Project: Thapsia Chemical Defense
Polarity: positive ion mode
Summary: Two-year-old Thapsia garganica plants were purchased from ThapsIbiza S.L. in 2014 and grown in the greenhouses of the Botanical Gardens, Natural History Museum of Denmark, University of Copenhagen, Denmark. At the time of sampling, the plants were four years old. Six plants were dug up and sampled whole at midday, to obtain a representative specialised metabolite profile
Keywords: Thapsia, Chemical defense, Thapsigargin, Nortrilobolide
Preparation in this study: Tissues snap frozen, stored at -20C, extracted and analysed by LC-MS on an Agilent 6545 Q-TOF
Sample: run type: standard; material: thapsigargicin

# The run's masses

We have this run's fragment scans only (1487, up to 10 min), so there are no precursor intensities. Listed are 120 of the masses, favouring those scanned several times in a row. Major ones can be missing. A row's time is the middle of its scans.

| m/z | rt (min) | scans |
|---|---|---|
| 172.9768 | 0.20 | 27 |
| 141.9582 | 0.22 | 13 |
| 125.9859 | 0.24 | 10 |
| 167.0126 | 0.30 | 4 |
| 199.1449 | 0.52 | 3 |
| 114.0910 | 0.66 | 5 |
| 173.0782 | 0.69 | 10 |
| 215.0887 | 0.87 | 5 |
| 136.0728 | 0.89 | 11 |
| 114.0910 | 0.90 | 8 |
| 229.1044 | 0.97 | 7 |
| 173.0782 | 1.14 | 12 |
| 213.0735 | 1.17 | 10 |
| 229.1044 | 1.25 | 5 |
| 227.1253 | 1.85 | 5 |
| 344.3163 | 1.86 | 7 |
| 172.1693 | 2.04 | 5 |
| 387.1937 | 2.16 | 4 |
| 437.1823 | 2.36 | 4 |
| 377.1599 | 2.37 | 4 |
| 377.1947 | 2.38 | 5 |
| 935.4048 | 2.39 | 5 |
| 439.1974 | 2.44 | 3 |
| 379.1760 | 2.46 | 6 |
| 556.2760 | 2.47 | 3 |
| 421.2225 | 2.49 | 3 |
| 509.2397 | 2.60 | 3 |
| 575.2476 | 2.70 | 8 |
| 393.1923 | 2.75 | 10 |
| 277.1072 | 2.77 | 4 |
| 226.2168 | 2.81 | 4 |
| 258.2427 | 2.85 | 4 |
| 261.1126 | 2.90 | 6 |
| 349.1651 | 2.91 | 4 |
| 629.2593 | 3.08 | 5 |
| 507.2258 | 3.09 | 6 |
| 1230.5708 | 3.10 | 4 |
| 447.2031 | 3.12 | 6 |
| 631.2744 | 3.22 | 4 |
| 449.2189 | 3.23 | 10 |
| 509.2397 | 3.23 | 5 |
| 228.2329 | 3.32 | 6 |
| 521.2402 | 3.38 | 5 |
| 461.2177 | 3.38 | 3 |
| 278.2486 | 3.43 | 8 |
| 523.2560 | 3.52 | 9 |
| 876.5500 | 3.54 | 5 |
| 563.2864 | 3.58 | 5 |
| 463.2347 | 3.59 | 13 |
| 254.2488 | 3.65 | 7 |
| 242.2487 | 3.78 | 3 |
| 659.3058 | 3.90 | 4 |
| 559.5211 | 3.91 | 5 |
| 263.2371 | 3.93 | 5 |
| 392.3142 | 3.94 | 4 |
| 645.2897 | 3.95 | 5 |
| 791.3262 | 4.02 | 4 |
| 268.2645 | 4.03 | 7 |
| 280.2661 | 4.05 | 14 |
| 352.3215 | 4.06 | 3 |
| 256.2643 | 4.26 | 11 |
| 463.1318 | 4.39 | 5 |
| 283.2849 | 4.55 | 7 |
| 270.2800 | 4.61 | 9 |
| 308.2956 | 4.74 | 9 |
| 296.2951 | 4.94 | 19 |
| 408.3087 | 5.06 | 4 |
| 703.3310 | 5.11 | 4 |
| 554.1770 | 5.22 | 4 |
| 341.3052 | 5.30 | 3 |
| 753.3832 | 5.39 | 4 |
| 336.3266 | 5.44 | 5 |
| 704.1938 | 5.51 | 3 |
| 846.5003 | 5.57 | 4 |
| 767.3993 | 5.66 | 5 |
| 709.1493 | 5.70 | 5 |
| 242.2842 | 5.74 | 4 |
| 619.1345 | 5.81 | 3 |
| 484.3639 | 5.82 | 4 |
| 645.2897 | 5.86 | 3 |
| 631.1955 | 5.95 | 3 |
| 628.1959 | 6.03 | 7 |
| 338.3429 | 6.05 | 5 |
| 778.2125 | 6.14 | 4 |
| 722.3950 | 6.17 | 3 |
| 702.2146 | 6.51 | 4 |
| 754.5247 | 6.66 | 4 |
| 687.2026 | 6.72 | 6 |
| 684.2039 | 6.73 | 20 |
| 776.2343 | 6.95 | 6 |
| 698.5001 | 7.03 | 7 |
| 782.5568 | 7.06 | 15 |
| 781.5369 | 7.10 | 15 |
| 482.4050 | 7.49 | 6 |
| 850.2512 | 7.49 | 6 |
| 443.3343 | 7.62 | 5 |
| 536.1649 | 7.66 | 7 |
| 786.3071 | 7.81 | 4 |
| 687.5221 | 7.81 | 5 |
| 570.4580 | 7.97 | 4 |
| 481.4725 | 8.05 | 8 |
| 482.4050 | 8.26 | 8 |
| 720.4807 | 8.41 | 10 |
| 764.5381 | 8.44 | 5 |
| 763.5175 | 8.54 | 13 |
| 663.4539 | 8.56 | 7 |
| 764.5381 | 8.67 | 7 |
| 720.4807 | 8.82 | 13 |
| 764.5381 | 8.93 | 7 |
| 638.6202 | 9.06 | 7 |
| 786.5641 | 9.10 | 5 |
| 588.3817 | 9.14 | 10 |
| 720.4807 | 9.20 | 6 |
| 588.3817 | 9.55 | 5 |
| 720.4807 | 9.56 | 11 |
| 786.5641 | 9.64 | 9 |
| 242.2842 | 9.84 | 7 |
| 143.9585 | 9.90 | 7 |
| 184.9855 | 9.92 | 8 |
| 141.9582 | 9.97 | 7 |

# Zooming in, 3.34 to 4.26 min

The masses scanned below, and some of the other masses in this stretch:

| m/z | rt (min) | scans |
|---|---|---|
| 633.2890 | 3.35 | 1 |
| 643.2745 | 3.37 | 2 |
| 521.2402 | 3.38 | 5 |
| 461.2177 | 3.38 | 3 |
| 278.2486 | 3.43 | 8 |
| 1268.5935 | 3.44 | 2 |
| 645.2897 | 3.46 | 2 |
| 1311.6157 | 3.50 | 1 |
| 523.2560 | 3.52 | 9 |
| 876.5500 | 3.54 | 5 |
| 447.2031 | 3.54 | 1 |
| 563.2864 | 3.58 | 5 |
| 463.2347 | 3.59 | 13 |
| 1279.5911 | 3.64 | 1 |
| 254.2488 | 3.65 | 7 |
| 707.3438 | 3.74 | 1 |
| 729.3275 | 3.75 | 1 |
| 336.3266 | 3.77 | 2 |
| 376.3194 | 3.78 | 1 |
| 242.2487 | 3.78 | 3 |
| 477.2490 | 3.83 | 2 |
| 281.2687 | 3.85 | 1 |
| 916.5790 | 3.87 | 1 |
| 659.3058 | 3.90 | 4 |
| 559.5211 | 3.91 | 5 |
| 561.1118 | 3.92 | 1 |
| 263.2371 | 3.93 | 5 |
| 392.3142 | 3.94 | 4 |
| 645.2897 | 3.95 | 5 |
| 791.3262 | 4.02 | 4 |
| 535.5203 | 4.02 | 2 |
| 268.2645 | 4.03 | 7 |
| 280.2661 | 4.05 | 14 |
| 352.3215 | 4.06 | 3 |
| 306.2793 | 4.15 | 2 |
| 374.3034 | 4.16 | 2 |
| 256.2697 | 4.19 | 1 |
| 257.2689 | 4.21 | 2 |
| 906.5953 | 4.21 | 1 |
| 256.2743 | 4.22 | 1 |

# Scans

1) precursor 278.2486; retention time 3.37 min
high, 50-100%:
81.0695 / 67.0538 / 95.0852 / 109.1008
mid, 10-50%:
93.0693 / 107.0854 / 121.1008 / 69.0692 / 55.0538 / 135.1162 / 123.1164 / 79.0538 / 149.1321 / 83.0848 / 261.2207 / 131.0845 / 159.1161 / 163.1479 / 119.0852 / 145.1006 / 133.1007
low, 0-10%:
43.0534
Composition C18H32NO+; not identified further. Confidence 0.98.
Annotated peaks: 43.0534 = C3H7+ | 55.0538 = C4H7+ | 67.0538 = C5H7+ | 69.0692 = C5H9+ | 79.0538 = C6H7+ (C12H25NO lost) | 81.0695 = C6H9+ (C12H23NO lost) | 83.0848 = C6H11+ (C12H21NO lost) | 93.0693 = C7H9+ (C11H23NO lost) | 95.0852 = C7H11+ (C11H21NO lost) | 107.0854 = C8H11+ (C10H21NO lost) | 109.1008 = C8H13+ (C10H19NO lost) | 119.0852 = C9H11+ (C9H21NO lost) | 121.1008 = C9H13+ (C9H19NO lost) | 123.1164 = C9H15+ (C9H17NO lost) | 131.0845 = C10H11+ | 133.1007 = C10H13+ (C8H19NO lost) | 135.1162 = C10H15+ (C8H17NO lost) | 145.1006 = C11H13+ | 149.1321 = C11H17+ (C7H15NO lost) | 163.1479 = C12H19+ (C6H13NO lost) | 261.2207 = C18H29O+ (NH3 lost)

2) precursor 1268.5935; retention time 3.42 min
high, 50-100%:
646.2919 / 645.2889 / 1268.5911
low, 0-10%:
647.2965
Ion formula probably C64H92NaO24+. What was isolated is the M+1 isotope of that ion.

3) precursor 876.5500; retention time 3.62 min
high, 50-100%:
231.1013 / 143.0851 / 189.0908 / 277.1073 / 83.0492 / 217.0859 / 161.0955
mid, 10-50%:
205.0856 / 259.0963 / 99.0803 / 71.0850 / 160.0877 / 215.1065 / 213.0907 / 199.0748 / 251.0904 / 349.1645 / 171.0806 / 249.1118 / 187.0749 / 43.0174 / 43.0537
By mass alone: 143.0851 C11H11+, 71.0850 C5H11+, 43.0537 C3H7+, 43.0174 C2H3O+. No confident formula. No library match.

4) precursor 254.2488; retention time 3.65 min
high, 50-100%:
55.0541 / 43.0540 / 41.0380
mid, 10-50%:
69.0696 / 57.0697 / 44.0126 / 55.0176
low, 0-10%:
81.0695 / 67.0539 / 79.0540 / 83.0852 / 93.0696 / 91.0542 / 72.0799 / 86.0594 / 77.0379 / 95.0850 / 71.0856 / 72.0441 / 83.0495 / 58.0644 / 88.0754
Composition C16H32NO+; not identified further. Confidence 1.00.
Annotated peaks: 41.0380 = C3H5+ | 43.0540 = C3H7+ | 44.0126 = CH2NO+ | 55.0176 = C3H3O+ (C13H29N lost) | 55.0541 = C4H7+ (C12H25NO lost) | 57.0697 = C4H9+ (C12H23NO lost) | 67.0539 = C5H7+ (C11H25NO lost) | 69.0696 = C5H9+ (C11H23NO lost) | 72.0799 = C4H10N+ (C12H22O lost) | 79.0540 = C6H7+ | 81.0695 = C6H9+ (C10H23NO lost) | 83.0852 = C6H11+ (C10H21NO lost) | 86.0594 = C4H8NO+ (C12H24 lost) | 91.0542 = C7H7+ | 93.0696 = C7H9+

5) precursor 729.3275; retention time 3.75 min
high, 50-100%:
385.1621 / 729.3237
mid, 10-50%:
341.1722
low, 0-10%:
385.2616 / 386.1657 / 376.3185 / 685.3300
Candidate ion formulas, none certain: C30H53N2O18+, score 0.11. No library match.

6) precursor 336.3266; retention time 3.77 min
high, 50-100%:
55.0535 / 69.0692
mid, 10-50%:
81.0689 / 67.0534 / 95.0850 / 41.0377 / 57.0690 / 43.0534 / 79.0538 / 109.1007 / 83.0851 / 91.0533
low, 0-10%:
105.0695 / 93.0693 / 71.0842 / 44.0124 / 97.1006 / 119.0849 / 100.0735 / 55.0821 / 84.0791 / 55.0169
Composition C22H42NO+; not identified further. Confidence 0.99.
Annotated peaks: 41.0377 = C3H5+ | 43.0534 = C3H7+ | 44.0124 = CH2NO+ | 55.0169 = C3H3O+ | 55.0535 = C4H7+ | 57.0690 = C4H9+ | 67.0534 = C5H7+ | 69.0692 = C5H9+ | 71.0842 = C5H11+ | 79.0538 = C6H7+ | 81.0689 = C6H9+ | 83.0851 = C6H11+ | 91.0533 = C7H7+ | 93.0693 = C7H9+ | 95.0850 = C7H11+ | 97.1006 = C7H13+ | 105.0695 = C8H9+ | 109.1007 = C8H13+ | 119.0849 = C9H11+

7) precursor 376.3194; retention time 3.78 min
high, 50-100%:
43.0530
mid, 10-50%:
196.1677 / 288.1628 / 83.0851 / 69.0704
Ion formula probably C24H42NO2+. Confidence 0.51.
Annotated peaks: 43.0530 = C3H7+ | 69.0704 = C5H9+ | 83.0851 = C6H11+ | 196.1677 = C12H22NO+ (C12H20O lost)

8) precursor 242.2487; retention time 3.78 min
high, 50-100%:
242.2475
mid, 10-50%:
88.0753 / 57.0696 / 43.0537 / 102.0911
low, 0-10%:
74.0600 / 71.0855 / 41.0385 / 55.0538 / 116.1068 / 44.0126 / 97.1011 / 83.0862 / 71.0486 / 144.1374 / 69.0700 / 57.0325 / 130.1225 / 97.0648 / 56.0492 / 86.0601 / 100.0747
[M+H]+ of C15H31NO; a weak lead is Pentadecanamide, CCCCCCCCCCCCCCC(N)=O or something close to it. Confidence 0.52. Class: Fatty Acyls.
Annotated peaks: 41.0385 = C3H5+ | 43.0537 = C3H7+ (C12H25NO lost) | 44.0126 = CH2NO+ (C14H30 lost) | 55.0538 = C4H7+ (C11H25NO lost) | 56.0492 = C3H6N+ (C12H26O lost) | 57.0325 = C3H5O+ (C12H27N lost) | 57.0696 = C4H9+ (C11H23NO lost) | 69.0700 = C5H9+ (C10H23NO lost) | 71.0486 = C4H7O+ (C11H25N lost) | 71.0855 = C5H11+ (C10H21NO lost) | 74.0600 = C3H8NO+ (C12H24 lost) | 83.0862 = C6H11+ (C9H21NO lost) | 86.0601 = C4H8NO+ (C11H24 lost) | 88.0753 = C4H10NO+ (C11H22 lost) | 97.0648 = C6H9O+ | 97.1011 = C7H13+ (C8H19NO lost) | 100.0747 = C5H10NO+ (C10H22 lost) | 102.0911 = C5H12NO+ (C10H20 lost) | 116.1068 = C6H14NO+ (C9H18 lost) | 130.1225 = C7H16NO+ (C8H16 lost) | 144.1374 = C8H18NO+ (C7H14 lost) | 242.2475 = C15H32NO+ (precursor)
Possible structures for C15H31NO [M+H]+ (probability): Pentadecanamide, CCCCCCCCCCCCCCC(N)=O, p=29% | other, p=71%

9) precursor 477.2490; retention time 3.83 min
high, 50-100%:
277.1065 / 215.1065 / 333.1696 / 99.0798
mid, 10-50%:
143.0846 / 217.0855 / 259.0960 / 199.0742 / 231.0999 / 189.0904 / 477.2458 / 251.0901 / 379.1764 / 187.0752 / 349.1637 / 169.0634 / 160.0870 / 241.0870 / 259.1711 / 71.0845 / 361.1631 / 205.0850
Ion formula probably C26H37O8+. Confidence 0.57.
Annotated peaks: 71.0845 = C5H11+ | 99.0798 = C6H11O+ | 143.0846 = C11H11+ | 160.0870 = C11H12O+• | 169.0634 = C12H9O+ | 187.0752 = C12H11O2+ | 189.0904 = C12H13O2+ | 199.0742 = C13H11O2+ | 205.0850 = C12H13O3+ | 215.1065 = C14H15O2+ | 217.0855 = C13H13O3+ | 231.0999 = C14H15O3+ | 241.0870 = C15H13O3+ | 251.0901 = C13H15O5+ | 259.0960 = C15H15O4+ | 277.1065 = C15H17O5+ | 333.1696 = C19H25O5+ (C7H12O3 lost) | 349.1637 = C19H25O6+ (C7H12O2 lost) | 361.1631 = C20H25O6+ (C6H12O2 lost) | 379.1764 = C20H27O7+ (C6H10O lost) | 477.2458 = C26H37O8+ (precursor)

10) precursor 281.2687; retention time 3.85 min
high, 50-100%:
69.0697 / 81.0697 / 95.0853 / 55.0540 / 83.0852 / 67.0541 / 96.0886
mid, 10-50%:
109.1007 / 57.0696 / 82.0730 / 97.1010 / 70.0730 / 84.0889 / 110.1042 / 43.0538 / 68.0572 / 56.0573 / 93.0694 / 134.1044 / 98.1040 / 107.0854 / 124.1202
A weak lead: FA 18:2 amide, C18H33NO, [M+H]+. What was isolated is the M+1 isotope of that ion. Confidence 0.61.

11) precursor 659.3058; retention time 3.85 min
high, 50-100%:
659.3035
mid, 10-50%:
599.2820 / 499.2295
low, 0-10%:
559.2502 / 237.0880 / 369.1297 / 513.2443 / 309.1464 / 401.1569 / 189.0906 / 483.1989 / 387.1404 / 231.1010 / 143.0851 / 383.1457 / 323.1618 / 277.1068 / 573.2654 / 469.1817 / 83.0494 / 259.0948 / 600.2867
Likely formula C33H48O12 ([M+Na]+, ion C33H48NaO12+). Confidence 0.93. Class: Carboxylic acids and derivatives.
Annotated peaks: 83.0494 = C5H7O+ | 143.0851 = C11H11+ | 189.0906 = C12H13O2+ | 231.1010 = C14H15O3+ | 237.0880 = C14H14NaO2+ | 277.1068 = C15H17O5+ | 469.1817 = C24H30NaO8+ (C9H18O4 lost) | 483.1989 = C25H32NaO8+ (C8H16O4 lost) | 513.2443 = C27H38NaO8+ (C6H10O4 lost) | 599.2820 = C31H44NaO10+ (C2H4O2 lost) | 659.3035 = C33H48NaO12+ (precursor)
Possible structures for C33H48O12 [M+Na]+ (probability): CC=C(C)C(=O)OC1C(C)=C2C(C1OC(=O)CCCCCCC)C(C)(OC(C)=O)CC(OC(=O)CC)C1(O)C2OC(=O)C1(C)O, p=7% | CC=C(C)C(=O)OC1C(C)=C2C(C1OC(=O)CCCCC)C(C)(OC(C)=O)CC(OC(=O)C(C)CC)C1(O)C2OC(=O)C1(C)O (in silico), p=7% | CC=C(C)C(=O)OC1C(C)=C2C(C1OC(=O)CCCCC)C(C)(OC(C)=O)CC(OC(=O)CCC)C1(O)C2OC2OCOC21C, p=4% | other, p=82%

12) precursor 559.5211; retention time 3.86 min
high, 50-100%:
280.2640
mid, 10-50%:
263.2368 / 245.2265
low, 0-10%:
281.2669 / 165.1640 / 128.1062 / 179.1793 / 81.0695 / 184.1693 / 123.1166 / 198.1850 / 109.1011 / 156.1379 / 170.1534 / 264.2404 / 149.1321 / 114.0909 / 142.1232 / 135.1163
Composition C36H67N2O2+; not identified further. Confidence 0.99.
Annotated peaks: 245.2265 = C18H29+ | 263.2368 = C18H31O+ | 280.2640 = C18H34NO+

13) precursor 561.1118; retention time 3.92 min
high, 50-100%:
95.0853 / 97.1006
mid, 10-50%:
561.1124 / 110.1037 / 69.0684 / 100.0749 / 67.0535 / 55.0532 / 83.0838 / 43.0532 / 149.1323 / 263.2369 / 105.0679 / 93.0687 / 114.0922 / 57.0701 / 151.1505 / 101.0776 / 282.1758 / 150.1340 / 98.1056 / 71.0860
By mass alone: 149.1323 C11H17+, 97.1006 C7H13+, 95.0853 C7H11+, 71.0860 C5H11+, 67.0535 C5H7+, 57.0701 C4H9+, 55.0532 C4H7+, 43.0532 C3H7+. No confident formula. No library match.

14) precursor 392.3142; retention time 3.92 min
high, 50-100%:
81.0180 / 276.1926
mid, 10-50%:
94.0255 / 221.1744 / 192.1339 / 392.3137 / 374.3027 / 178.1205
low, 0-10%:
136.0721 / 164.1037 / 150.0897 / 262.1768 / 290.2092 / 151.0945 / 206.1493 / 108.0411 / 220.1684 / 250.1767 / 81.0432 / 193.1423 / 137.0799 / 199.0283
Ion formula probably C22H43NNaO3+. Confidence 0.66.
Annotated peaks: 94.0255 = C3H5NNaO+ | 108.0411 = C4H7NNaO+ | 136.0721 = C6H11NNaO+ | 150.0897 = C9H12NO+ | 164.1037 = C8H15NNaO+ | 178.1205 = C9H17NNaO+ | 192.1339 = C10H19NNaO+ | 250.1767 = C13H25NNaO2+ (C9H18O lost) | 262.1768 = C14H25NNaO2+ (C8H18O lost) | 276.1926 = C15H27NNaO2+ (C7H16O lost) | 290.2092 = C16H29NNaO2+ (C6H14O lost) | 374.3027 = C22H41NNaO2+ (H2O lost) | 392.3137 = C22H43NNaO3+ (precursor)

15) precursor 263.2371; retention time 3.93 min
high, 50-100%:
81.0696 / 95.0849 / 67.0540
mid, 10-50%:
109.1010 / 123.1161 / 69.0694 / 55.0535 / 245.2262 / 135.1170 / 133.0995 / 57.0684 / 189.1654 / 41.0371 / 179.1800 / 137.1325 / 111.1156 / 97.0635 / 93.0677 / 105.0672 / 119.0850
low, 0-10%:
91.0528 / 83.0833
Composition C18H31O+; not identified further. Confidence 1.00. Class: Fatty Acyls.
Annotated peaks: 55.0535 = C4H7+ | 67.0540 = C5H7+ (C13H24O lost) | 69.0694 = C5H9+ (C13H22O lost) | 81.0696 = C6H9+ (C12H22O lost) | 91.0528 = C7H7+ (C11H24O lost) | 95.0849 = C7H11+ (C11H20O lost) | 97.0635 = C6H9O+ (C12H22 lost) | 109.1010 = C8H13+ (C10H18O lost) | 111.1156 = C8H15+ (C10H16O lost) | 119.0850 = C9H11+ (C9H20O lost) | 123.1161 = C9H15+ (C9H16O lost) | 135.1170 = C10H15+ (C8H16O lost) | 137.1325 = C10H17+ (C8H14O lost) | 179.1800 = C13H23+ (C5H8O lost) | 245.2262 = C18H29+ (H2O lost)

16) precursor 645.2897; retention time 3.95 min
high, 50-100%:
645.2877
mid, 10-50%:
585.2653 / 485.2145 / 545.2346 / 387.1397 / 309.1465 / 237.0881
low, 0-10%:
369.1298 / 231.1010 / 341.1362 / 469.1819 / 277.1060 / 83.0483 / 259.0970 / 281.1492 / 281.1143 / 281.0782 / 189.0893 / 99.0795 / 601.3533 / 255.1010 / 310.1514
Likely formula C32H46O12 ([M+Na]+, ion C32H46NaO12+). Confidence 0.83. Class: Carboxylic acids and derivatives.
Annotated peaks: 83.0483 = C5H7O+ | 99.0795 = C6H11O+ | 231.1010 = C14H15O3+ | 237.0881 = C14H14NaO2+ | 255.1010 = C16H15O3+ | 259.0970 = C15H15O4+ | 277.1060 = C15H17O5+ | 281.1492 = C17H22NaO2+ | 387.1397 = C19H24NaO7+ | 469.1819 = C24H30NaO8+ (C8H16O4 lost) | 585.2653 = C30H42NaO10+ (C2H4O2 lost) | 645.2877 = C32H46NaO12+ (precursor)
Possible structures for C32H46O12 [M+Na]+ (probability): thapsigargicin, CC=C(C)C(=O)OC1C(C)=C2C(C1OC(=O)CCCCC)C(C)(OC(C)=O)CC(OC(=O)CCC)C1(O)C2OC(=O)C1(C)O, p=43% | CC=C(C)C(=O)OC1C(C)=C2C(C1OC(=O)CCCCCCC)C(C)(OC(C)=O)CC(OC(C)=O)C1(O)C2OC(=O)C1(C)O, p=8% | CC=C(C)C(=O)OC1C(C)=C2C(C1OC(=O)CCCC)C(C)(OC(C)=O)CC(OC(=O)C(C)CC)C1(O)C2OC(=O)C1(C)O, p=5% | other, p=44%

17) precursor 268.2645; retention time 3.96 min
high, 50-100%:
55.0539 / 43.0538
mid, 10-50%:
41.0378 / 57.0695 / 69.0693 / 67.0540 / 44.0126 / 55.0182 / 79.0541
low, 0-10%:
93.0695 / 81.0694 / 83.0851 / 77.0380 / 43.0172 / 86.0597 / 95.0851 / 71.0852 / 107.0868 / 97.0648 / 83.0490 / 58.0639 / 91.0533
Composition C17H34NO+; not identified further. This scan alone may not settle the call. Confidence 0.98.
Annotated peaks: 41.0378 = C3H5+ | 43.0172 = C2H3O+ | 43.0538 = C3H7+ | 44.0126 = CH2NO+ | 55.0182 = C3H3O+ | 55.0539 = C4H7+ | 57.0695 = C4H9+ | 67.0540 = C5H7+ | 69.0693 = C5H9+ (C12H25NO lost) | 71.0852 = C5H11+ (C12H23NO lost) | 77.0380 = C6H5+ | 79.0541 = C6H7+ | 81.0694 = C6H9+ (C11H25NO lost) | 83.0851 = C6H11+ (C11H23NO lost) | 86.0597 = C4H8NO+ (C13H26 lost) | 93.0695 = C7H9+ | 95.0851 = C7H11+ (C10H23NO lost) | 97.0648 = C6H9O+ (C11H25N lost)

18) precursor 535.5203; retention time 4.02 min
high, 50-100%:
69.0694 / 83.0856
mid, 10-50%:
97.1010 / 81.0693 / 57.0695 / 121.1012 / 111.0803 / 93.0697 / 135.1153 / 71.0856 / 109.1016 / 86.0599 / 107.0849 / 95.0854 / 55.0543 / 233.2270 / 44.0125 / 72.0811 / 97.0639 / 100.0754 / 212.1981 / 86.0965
Composition C34H67N2O2+; not identified further. Confidence 0.97.
Annotated peaks: 44.0125 = CH2NO+ | 55.0543 = C4H7+ | 57.0695 = C4H9+ | 69.0694 = C5H9+ | 71.0856 = C5H11+ | 72.0811 = C4H10N+ | 81.0693 = C6H9+ | 83.0856 = C6H11+ | 86.0599 = C4H8NO+ | 86.0965 = C5H12N+ | 93.0697 = C7H9+ | 95.0854 = C7H11+ | 97.0639 = C6H9O+ | 97.1010 = C7H13+ | 100.0754 = C5H10NO+ | 107.0849 = C8H11+ | 109.1016 = C8H13+ | 111.0803 = C7H11O+ | 121.1012 = C9H13+ | 135.1153 = C10H15+ | 233.2270 = C17H29+

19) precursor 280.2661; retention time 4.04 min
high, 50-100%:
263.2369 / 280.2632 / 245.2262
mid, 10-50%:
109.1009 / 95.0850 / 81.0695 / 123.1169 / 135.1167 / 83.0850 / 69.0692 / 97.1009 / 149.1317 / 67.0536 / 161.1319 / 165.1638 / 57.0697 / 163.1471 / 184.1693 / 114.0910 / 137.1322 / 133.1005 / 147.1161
Probably FA 18:2 amide, C18H33NO, as [M+H]+. Confidence 0.71.
Annotated peaks: 57.0697 = C4H9+ | 67.0536 = C5H7+ | 69.0692 = C5H9+ | 81.0695 = C6H9+ (C12H25NO lost) | 83.0850 = C6H11+ (C12H23NO lost) | 95.0850 = C7H11+ (C11H23NO lost) | 97.1009 = C7H13+ (C11H21NO lost) | 109.1009 = C8H13+ (C10H21NO lost) | 114.0910 = C6H12NO+ (C12H22 lost) | 123.1169 = C9H15+ (C9H19NO lost) | 133.1005 = C10H13+ | 135.1167 = C10H15+ (C8H19NO lost) | 137.1322 = C10H17+ (C8H17NO lost) | 147.1161 = C11H15+ | 149.1317 = C11H17+ (C7H17NO lost) | 163.1471 = C12H19+ (C6H15NO lost) | 165.1638 = C12H21+ (C6H13NO lost) | 184.1693 = C11H22NO+ (C7H12 lost) | 245.2262 = C18H29+ (H2O + NH3 lost) | 263.2369 = C18H31O+ (NH3 lost) | 280.2632 = C18H34NO+ (precursor)

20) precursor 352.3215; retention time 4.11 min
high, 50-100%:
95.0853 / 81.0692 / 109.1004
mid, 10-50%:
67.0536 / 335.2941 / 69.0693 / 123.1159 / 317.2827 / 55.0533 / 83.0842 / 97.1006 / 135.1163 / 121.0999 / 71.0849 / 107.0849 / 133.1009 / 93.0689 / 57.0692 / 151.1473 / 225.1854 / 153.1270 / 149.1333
Likely formula C22H38O2 ([M+NH4]+, ion C22H42NO2+). Confidence 0.89.
Annotated peaks: 55.0533 = C4H7+ | 57.0692 = C4H9+ | 67.0536 = C5H7+ | 69.0693 = C5H9+ | 71.0849 = C5H11+ | 81.0692 = C6H9+ | 83.0842 = C6H11+ | 93.0689 = C7H9+ | 95.0853 = C7H11+ | 97.1006 = C7H13+ | 107.0849 = C8H11+ | 109.1004 = C8H13+ | 121.0999 = C9H13+ | 123.1159 = C9H15+ | 133.1009 = C10H13+ | 135.1163 = C10H15+ | 151.1473 = C11H19+ | 153.1270 = C10H17O+ (C12H25NO lost) | 225.1854 = C14H25O2+ (C8H17N lost) | 317.2827 = C22H37O+ (H2O + NH3 lost) | 335.2941 = C22H39O2+ (NH3 lost)

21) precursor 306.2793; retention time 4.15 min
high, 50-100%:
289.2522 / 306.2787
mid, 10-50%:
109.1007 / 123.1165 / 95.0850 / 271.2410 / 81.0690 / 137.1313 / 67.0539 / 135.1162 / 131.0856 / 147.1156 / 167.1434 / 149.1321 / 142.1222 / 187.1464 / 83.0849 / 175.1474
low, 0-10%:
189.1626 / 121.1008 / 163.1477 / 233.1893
A weak lead: FA 20:3 amide, C20H35NO, [M+H]+. Confidence 0.56.
Annotated peaks: 67.0539 = C5H7+ | 81.0690 = C6H9+ | 83.0849 = C6H11+ | 95.0850 = C7H11+ | 109.1007 = C8H13+ (C12H23NO lost) | 121.1008 = C9H13+ (C11H23NO lost) | 123.1165 = C9H15+ (C11H21NO lost) | 131.0856 = C10H11+ | 135.1162 = C10H15+ (C10H21NO lost) | 137.1313 = C10H17+ (C10H19NO lost) | 142.1222 = C8H16NO+ (C12H20 lost) | 147.1156 = C11H15+ (C9H21NO lost) | 149.1321 = C11H17+ (C9H19NO lost) | 163.1477 = C12H19+ (C8H17NO lost) | 167.1434 = C11H19O+ (C9H17N lost) | 175.1474 = C13H19+ (C7H17NO lost) | 189.1626 = C14H21+ (C6H15NO lost) | 233.1893 = C16H25O+ (C4H11N lost) | 271.2410 = C20H31+ (H2O + NH3 lost) | 289.2522 = C20H33O+ (NH3 lost) | 306.2787 = C20H36NO+ (precursor)

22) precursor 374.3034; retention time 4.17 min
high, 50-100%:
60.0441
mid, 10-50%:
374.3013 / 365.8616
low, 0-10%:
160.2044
Composition C22H41NNaO2+; not identified further. This ion alone may not settle the call. Confidence 0.98.
Annotated peaks: 60.0441 = C2H6NO+ | 374.3013 = C22H41NNaO2+ (precursor)

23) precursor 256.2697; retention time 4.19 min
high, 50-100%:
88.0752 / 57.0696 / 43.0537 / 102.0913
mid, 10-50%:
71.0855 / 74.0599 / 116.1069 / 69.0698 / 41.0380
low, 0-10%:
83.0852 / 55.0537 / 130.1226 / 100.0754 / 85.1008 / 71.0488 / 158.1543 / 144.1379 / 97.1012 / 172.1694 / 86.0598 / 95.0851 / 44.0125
By mass alone: 55.0537 C4H7+, 43.0537 C3H7+, 41.0380 C3H5+. No confident formula. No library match.

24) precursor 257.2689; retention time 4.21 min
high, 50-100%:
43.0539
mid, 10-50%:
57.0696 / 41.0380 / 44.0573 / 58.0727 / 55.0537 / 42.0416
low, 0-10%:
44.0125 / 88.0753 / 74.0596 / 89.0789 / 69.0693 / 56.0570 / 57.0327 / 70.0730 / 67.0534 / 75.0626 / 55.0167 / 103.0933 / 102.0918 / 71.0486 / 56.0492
By mass alone: 57.0696 C4H9+, 55.0537 C4H7+, 43.0539 C3H7+, 41.0380 C3H5+. Candidate ion formulas, none certain: C14H33N4+, score 0.09. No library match.

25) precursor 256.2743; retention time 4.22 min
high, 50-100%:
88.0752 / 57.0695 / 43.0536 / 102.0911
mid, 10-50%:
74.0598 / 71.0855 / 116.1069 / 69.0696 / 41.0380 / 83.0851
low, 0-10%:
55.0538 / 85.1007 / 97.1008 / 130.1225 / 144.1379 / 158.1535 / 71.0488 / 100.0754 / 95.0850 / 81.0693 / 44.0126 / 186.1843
By mass alone: 97.1008 C7H13+, 85.1007 C6H13+, 83.0851 C6H11+, 71.0855 C5H11+, 69.0696 C5H9+, 57.0695 C4H9+, 55.0538 C4H7+, 43.0536 C3H7+, 41.0380 C3H5+. No confident formula. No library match.

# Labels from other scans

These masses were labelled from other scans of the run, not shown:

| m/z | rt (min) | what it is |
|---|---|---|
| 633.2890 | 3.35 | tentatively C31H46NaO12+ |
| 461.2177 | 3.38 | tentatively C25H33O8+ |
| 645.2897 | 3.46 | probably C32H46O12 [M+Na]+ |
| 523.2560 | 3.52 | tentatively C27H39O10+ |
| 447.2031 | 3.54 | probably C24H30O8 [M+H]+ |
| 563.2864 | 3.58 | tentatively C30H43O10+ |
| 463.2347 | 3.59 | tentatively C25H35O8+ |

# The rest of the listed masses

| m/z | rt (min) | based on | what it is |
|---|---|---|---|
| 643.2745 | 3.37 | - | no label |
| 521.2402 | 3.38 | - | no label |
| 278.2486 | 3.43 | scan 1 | C18H32NO+ |
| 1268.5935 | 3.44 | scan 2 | perhaps an isotope peak of C64H92NaO24+ |
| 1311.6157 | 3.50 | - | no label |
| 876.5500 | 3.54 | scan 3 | no label |
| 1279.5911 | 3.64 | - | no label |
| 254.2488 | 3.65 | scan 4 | C16H32NO+ |
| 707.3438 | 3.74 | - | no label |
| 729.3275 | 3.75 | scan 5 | no label |
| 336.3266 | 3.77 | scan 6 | C22H42NO+ |
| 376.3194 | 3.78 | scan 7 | tentatively C24H42NO2+ |
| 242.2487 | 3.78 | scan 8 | tentatively Pentadecanamide or an isomer, C15H31NO [M+H]+ |
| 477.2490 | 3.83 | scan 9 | tentatively C26H37O8+ |
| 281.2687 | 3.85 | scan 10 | perhaps an isotope peak of C18H34NO+ |
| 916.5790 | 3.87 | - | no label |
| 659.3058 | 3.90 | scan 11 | probably C33H48O12 [M+Na]+ |
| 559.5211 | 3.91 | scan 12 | C36H67N2O2+ |
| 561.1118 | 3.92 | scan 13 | no label |
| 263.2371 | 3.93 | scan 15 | C18H31O+ |
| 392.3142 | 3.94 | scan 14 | tentatively C22H43NNaO3+ |
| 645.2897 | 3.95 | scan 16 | probably C32H46O12 [M+Na]+ |
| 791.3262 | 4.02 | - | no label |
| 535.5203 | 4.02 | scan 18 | C34H67N2O2+ |
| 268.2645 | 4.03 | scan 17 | probably C17H34NO+ |
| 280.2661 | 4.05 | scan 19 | likely FA 18:2 amide, C18H33NO [M+H]+ |
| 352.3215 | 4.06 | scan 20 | probably C22H38O2 [M+NH4]+ |
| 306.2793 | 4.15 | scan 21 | tentatively FA 20:3 amide, C20H35NO [M+H]+ |
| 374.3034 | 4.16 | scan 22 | probably C22H41NNaO2+ |
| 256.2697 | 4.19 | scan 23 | no label |
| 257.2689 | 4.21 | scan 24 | no label |
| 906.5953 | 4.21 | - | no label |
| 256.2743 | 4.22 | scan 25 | no label |